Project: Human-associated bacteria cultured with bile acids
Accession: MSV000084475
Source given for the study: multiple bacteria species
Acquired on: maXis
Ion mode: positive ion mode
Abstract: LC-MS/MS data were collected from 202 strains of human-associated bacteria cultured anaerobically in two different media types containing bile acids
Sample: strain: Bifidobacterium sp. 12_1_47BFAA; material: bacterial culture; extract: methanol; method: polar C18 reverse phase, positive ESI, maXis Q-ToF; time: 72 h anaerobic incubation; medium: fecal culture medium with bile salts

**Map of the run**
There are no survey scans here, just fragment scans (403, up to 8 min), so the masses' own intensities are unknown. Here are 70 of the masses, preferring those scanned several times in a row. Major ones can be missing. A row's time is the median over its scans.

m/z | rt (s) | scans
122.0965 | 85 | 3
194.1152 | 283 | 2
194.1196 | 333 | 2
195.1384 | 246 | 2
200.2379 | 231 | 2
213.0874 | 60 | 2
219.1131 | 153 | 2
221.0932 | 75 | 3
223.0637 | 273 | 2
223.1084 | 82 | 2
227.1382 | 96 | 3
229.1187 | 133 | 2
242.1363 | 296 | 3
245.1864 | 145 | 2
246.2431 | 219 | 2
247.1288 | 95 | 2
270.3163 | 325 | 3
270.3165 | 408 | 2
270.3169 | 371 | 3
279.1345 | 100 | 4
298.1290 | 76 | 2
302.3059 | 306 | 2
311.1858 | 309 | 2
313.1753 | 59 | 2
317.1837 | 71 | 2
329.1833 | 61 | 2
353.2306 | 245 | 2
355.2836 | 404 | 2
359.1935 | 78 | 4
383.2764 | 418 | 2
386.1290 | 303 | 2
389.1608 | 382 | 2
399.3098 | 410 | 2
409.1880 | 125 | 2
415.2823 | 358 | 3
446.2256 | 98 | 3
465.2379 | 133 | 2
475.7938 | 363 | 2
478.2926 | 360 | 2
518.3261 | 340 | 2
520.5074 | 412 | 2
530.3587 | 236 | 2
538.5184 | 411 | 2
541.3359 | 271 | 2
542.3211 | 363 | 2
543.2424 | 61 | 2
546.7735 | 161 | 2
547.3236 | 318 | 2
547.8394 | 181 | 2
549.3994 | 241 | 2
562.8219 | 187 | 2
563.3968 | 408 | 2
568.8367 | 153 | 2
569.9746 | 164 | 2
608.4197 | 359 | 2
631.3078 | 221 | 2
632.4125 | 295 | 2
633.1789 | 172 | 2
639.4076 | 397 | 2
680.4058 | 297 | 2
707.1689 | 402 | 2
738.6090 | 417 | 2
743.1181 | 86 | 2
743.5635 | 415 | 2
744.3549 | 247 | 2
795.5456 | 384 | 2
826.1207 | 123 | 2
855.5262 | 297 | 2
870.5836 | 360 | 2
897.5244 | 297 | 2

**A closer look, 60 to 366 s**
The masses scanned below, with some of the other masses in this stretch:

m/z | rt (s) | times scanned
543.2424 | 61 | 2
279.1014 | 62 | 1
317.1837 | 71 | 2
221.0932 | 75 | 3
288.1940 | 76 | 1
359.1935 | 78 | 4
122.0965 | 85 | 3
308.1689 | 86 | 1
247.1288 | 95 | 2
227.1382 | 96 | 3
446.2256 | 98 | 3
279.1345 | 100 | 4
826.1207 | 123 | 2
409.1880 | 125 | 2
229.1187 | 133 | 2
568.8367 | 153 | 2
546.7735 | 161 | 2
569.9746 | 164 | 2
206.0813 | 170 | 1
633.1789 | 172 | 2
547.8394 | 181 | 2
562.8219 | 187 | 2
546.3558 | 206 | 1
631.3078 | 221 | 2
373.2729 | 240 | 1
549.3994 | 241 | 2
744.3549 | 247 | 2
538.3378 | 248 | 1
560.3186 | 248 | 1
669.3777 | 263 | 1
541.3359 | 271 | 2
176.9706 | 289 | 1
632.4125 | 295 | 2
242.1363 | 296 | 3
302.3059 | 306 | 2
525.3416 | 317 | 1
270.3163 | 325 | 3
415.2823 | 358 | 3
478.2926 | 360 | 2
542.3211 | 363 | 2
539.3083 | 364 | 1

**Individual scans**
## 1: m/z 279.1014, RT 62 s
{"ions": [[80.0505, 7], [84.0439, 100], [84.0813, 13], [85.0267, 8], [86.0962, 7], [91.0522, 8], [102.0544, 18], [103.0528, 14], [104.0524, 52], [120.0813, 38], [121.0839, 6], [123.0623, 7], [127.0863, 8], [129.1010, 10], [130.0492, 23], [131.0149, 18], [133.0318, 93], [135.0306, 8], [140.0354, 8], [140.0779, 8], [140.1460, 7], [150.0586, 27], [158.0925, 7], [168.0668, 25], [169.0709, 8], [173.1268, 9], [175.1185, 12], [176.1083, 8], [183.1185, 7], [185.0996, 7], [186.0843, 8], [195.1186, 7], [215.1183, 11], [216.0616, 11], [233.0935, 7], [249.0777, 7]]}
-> [M+H]+ of C10H18N2O5S, probably gamma-Glutamylmethionine, CSCCC(NC(=O)CCC(N)C(=O)O)C(=O)O. (p = 0.73).
Peak formulas, by exact mass:
  80.0505 C5H6N+
  84.0439 C4H6NO+
  84.0813 C5H10N+
  86.0962 C5H12N+
  102.0544 C4H8NO2+
  104.0524 C4H10NS+
  120.0813 C8H10N+
  127.0863 C6H11N2O+
  130.0492 C5H8NO3+
  133.0318 C5H9O2S+
  150.0586 C5H12NO2S+
Ranked candidates for C10H18N2O5S [M+H]+:
  gamma-Glutamylmethionine, CSCCC(NC(=O)CCC(N)C(=O)O)C(=O)O: 73%
  none of these: 27%

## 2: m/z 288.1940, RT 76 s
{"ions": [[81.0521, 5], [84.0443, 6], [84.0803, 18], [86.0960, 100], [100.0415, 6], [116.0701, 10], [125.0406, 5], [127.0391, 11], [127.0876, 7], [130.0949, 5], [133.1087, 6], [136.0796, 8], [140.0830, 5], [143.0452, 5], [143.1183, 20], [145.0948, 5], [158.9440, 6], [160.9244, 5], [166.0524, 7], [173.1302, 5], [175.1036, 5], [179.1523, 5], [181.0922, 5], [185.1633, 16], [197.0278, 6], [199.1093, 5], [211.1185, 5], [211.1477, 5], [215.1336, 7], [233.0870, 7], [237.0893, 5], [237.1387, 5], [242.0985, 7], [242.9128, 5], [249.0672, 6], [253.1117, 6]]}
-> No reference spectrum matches. No formula scored well. By mass alone: 143.1183 C7H15N2O+, 116.0701 C5H10NO2+, 86.0960 C5H12N+, 84.0803 C5H10N+, 84.0443 C4H6NO+. Often a marker: 86.0960 (leucine or isoleucine immonium), 84.0803 (lysine or pipecolate immonium); isomers are possible.

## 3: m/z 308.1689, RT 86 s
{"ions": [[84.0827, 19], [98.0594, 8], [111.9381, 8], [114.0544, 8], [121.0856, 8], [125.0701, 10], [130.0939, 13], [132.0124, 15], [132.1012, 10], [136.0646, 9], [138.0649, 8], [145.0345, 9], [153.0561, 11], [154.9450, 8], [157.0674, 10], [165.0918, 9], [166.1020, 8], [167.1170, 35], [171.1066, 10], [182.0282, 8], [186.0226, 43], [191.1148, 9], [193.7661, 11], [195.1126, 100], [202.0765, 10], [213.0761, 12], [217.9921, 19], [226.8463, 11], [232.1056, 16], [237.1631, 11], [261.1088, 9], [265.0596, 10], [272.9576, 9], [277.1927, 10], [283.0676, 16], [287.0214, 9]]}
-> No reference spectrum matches. No formula scored well. By mass alone: 165.0918 C10H13O2+, 121.0856 C5H13O3+, 114.0544 C5H8NO2+.

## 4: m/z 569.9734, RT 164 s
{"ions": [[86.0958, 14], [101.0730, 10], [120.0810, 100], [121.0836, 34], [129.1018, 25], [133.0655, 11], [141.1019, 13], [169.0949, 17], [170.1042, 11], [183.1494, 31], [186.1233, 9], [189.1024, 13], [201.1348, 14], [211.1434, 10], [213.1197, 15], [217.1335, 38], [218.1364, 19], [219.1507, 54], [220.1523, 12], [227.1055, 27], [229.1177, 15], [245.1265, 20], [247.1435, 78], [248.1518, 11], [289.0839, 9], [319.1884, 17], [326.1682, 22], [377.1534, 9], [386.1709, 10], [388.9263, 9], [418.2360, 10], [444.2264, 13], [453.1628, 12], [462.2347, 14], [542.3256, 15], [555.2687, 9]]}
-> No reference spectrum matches. No formula scored well. By mass alone: 120.0810 C8H10N+, 86.0958 C5H12N+. Often a marker: 120.0810 (phenylalanine immonium); isomers are possible.

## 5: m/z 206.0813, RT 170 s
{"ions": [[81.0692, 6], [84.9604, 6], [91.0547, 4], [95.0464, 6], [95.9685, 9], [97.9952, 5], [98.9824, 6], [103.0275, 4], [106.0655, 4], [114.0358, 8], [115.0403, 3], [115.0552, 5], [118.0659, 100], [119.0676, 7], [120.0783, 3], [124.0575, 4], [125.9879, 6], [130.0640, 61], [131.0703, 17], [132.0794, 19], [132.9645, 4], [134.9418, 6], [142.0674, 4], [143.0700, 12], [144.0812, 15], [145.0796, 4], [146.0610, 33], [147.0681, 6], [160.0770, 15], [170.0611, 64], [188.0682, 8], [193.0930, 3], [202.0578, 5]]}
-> The ion is C11H12NO3+. A better scan would help confirm this.

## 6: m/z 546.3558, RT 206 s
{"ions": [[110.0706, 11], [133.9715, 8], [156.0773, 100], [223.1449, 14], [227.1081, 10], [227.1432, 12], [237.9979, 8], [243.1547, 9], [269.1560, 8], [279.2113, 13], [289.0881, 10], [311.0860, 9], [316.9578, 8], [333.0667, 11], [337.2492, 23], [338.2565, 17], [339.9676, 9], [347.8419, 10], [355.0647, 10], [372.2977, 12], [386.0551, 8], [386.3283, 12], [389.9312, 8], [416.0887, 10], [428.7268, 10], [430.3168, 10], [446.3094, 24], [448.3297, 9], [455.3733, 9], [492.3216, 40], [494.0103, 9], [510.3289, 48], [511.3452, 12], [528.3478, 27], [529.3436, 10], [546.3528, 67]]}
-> [M+H]+ of C30H47N3O6; a weak lead is His-CA, CC(CCC(=O)NC(Cc1cnc[nH]1)C(=O)O)C1CCC2C3C(O)CC4CC(O)CCC4(C)C3CC(O)C12C or something close to it. (p = 0.58).
Peak formulas, by exact mass:
  110.0706 C5H8N3+
  133.9715 C2NO6+
  156.0773 C6H10N3O2+
  223.1449 C12H19N2O2+
  227.1432 C16H19O+
  279.2113 C21H27+
  337.2492 C19H33N2O3+
  338.2565 C19H34N2O3+•
  386.3283 C22H44NO4+
  430.3168 C23H44NO6+
  492.3216 C30H42N3O3+ (3 H2O lost)
  546.3528 C30H48N3O6+ precursor

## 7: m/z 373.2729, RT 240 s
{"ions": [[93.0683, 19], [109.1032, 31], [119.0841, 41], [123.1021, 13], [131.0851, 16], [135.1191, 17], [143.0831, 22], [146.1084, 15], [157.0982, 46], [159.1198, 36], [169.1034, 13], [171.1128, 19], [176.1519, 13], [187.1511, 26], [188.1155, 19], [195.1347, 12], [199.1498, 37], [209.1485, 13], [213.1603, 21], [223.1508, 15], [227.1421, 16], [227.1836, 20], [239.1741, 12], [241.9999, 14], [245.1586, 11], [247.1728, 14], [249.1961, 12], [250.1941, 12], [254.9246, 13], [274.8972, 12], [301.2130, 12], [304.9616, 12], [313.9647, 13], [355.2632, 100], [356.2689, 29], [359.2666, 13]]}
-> The ion is C24H37O3+. Much of the strong signal is not assigned to this ion.

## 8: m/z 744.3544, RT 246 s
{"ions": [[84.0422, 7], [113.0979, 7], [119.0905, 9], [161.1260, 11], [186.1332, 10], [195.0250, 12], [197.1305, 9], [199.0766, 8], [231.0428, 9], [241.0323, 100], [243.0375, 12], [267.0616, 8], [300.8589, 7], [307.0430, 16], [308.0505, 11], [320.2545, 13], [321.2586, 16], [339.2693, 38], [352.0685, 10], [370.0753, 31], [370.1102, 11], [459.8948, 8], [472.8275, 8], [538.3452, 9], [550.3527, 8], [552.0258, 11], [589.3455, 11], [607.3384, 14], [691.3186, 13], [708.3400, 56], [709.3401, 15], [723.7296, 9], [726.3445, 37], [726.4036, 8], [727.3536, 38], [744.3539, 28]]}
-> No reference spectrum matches. No formula scored well. Losses from the precursor: H2O to 726.3445.

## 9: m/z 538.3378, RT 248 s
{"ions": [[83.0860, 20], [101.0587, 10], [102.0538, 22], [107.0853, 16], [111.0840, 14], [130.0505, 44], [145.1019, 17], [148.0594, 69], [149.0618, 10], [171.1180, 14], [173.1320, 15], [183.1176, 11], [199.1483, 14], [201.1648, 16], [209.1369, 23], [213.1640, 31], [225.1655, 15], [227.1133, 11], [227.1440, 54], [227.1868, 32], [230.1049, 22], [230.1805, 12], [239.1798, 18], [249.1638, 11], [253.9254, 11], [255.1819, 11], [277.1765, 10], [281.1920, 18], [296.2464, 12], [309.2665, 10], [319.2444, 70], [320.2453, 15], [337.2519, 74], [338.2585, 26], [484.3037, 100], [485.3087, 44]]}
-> Likely Glu-CA, CC(CCC(=O)NC(CCC(=O)O)C(=O)O)C1CCC2C3C(O)CC4CC(O)CCC4(C)C3CC(O)C12C or a close isomer (C29H47NO8, [M+H]+). (p = 0.74).
Peak formulas, by exact mass:
  83.0860 C6H11+
  107.0853 C8H11+
  130.0505 C5H8NO3+
  145.1019 C11H13+
  173.1320 C13H17+
  183.1176 C14H15+
  199.1483 C15H19+
  201.1648 C15H21+
  213.1640 C16H21+
  227.1133 C8H19O7+
  227.1440 C16H19O+
  239.1798 C18H23+
  249.1638 C19H21+
  338.2585 C24H34O+•
  484.3037 C29H42NO5+ (3 H2O lost)
Ranked candidates for C29H47NO8 [M+H]+:
  Glu-CA, CC(CCC(=O)NC(CCC(=O)O)C(=O)O)C1CCC2C3C(O)CC4CC(O)CCC4(C)C3CC(O)C12C: 45%
  COC(=O)C(CC(=O)O)NC(=O)CCC(C)C1CCC2C3C(O)CC4CC(O)CCC4(C)C3CC(O)C12C (in silico): 3%
  none of these: 52%

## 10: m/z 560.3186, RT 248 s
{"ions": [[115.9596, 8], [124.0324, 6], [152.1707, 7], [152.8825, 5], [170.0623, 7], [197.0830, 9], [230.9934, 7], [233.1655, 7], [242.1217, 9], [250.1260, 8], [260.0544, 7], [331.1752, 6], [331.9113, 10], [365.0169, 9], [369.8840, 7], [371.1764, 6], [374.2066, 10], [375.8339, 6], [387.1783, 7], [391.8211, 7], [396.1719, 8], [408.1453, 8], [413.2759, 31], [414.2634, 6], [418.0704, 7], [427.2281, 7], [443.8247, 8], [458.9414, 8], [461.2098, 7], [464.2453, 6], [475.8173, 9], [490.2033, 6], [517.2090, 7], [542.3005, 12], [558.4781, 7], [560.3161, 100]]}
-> Comes out with scan 9, and the two masses fit one molecule, C29H47NO8, as [M+H]+ there and [M+Na]+ here. That would make the ion C29H47NNaO8+.

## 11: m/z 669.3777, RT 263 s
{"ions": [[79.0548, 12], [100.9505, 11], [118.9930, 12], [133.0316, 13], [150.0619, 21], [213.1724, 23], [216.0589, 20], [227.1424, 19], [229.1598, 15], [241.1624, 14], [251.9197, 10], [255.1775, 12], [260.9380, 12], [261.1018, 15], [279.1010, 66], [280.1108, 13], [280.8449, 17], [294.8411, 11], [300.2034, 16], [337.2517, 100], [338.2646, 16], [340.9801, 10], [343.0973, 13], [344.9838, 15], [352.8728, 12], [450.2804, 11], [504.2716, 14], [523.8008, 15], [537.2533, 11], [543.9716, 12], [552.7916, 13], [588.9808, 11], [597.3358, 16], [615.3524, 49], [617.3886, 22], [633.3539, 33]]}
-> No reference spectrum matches. No formula scored well. Losses from the precursor: 2 H2O to 633.3539. By mass alone: 79.0548 C6H7+.

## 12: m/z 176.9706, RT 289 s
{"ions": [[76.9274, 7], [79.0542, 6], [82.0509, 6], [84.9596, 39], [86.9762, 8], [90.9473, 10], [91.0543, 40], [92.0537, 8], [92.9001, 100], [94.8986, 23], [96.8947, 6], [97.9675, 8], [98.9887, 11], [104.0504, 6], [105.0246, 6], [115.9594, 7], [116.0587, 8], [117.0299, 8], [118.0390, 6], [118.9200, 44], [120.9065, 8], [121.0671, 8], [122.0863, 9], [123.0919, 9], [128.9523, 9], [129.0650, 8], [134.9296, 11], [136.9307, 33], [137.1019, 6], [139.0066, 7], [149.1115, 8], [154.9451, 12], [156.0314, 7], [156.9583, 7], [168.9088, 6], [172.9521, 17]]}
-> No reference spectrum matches. No formula scored well.

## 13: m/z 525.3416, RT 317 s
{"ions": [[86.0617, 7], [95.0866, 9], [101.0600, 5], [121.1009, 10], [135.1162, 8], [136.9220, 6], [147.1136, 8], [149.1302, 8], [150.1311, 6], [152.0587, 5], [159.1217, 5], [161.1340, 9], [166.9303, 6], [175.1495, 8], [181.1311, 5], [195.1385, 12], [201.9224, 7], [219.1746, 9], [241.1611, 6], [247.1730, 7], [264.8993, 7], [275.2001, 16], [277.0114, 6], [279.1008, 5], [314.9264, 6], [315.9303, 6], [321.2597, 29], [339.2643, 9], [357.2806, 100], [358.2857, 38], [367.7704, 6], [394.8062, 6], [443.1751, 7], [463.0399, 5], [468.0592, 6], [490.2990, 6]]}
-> Ion formula probably C29H49O8+. (p = 0.82). Likely class: Steroids and steroid derivatives.
Peak formulas, by exact mass:
  101.0600 C5H9O2+
  121.1009 C9H13+
  135.1162 C10H15+
  195.1385 C12H19O2+
  219.1746 C15H23O+
  275.2001 C18H27O2+
  279.1008 C18H15O3+
  357.2806 C24H37O2+

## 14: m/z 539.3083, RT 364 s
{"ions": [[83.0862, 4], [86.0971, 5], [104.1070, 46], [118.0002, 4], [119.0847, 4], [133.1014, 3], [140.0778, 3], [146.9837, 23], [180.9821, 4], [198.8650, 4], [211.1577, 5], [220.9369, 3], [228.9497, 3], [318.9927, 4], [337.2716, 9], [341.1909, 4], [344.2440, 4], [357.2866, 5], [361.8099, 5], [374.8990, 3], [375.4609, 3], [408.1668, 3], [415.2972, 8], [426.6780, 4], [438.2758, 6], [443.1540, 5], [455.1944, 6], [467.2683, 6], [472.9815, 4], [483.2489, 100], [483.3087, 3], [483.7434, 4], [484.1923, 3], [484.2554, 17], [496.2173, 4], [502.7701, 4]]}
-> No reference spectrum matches. No formula scored well. By mass alone: 104.1070 C5H14NO+, 86.0971 C5H12N+. Often a marker: 104.1070 (choline); isomers are possible.

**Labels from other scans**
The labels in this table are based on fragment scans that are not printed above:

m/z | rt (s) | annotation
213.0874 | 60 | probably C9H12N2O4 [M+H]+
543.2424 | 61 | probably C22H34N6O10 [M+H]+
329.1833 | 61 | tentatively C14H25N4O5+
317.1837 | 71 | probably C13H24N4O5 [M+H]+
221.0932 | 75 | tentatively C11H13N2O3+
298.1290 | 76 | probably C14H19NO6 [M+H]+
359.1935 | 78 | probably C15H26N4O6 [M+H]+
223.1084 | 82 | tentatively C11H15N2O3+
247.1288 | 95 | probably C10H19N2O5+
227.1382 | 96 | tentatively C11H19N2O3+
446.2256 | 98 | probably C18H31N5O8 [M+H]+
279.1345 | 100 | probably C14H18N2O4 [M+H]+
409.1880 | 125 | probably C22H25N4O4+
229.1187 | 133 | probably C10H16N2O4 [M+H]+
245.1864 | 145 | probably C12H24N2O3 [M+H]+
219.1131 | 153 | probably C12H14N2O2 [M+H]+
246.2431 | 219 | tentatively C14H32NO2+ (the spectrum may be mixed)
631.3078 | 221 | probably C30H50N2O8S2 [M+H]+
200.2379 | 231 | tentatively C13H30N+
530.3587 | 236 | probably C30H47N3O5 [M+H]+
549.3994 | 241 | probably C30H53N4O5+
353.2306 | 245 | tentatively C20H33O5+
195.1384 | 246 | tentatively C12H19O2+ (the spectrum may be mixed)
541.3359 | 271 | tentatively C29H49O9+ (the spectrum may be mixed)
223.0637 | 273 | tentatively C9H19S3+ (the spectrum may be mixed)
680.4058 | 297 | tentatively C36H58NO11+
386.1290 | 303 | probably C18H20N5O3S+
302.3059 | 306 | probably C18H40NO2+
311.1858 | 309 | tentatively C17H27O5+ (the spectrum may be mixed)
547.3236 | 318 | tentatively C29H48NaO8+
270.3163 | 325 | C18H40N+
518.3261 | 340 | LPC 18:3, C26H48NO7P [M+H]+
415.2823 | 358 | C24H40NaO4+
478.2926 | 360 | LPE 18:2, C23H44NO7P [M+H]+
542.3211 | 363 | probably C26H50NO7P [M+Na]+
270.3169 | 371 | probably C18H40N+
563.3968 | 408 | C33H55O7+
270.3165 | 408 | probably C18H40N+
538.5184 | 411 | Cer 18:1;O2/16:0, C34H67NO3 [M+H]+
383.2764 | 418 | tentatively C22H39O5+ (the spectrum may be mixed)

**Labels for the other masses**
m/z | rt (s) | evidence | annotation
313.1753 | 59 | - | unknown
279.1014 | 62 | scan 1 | likely gamma-Glutamylmethionine, C10H18N2O5S [M+H]+
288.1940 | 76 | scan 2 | unknown
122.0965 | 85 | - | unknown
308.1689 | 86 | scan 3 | unknown
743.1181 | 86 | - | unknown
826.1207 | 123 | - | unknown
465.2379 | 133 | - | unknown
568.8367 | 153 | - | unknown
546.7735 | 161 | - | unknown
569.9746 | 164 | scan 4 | unknown
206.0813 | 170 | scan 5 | probably C11H12NO3+
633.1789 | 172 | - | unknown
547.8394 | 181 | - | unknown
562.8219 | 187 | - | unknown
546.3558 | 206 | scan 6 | tentatively His-CA or an isomer, C30H47N3O6 [M+H]+
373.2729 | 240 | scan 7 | probably C24H37O3+ (the spectrum may be mixed)
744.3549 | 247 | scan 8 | unknown
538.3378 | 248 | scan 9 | likely Glu-CA or an isomer, C29H47NO8 [M+H]+
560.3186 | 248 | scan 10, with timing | probably [M+Na]+ of the molecule that gives 538.3378 (likely Glu-CA or an isomer)
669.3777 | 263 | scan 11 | unknown
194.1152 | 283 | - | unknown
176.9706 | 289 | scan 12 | unknown
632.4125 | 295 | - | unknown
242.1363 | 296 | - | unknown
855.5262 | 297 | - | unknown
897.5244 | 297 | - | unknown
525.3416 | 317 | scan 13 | tentatively C29H49O8+
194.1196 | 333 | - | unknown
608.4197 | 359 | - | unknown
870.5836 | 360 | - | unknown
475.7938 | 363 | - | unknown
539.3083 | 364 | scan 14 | unknown
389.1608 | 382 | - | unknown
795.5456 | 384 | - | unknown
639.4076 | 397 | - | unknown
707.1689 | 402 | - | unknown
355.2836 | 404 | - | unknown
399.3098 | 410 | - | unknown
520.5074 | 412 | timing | probably [M+H-H2O]+ of the molecule that gives 538.5184 (Cer 18:1;O2/16:0)
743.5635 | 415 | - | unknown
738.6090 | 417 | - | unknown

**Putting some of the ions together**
- At 248 s, 2 masses probably come from one molecule, likely Glu-CA or an isomer (C29H47NO8): 538.3378 [M+H]+ and 560.3186 [M+Na]+.
- At 411 s, 2 masses probably come from one molecule, Cer 18:1;O2/16:0 (C34H67NO3): 538.5184 [M+H]+ and 520.5074 [M+H-H2O]+.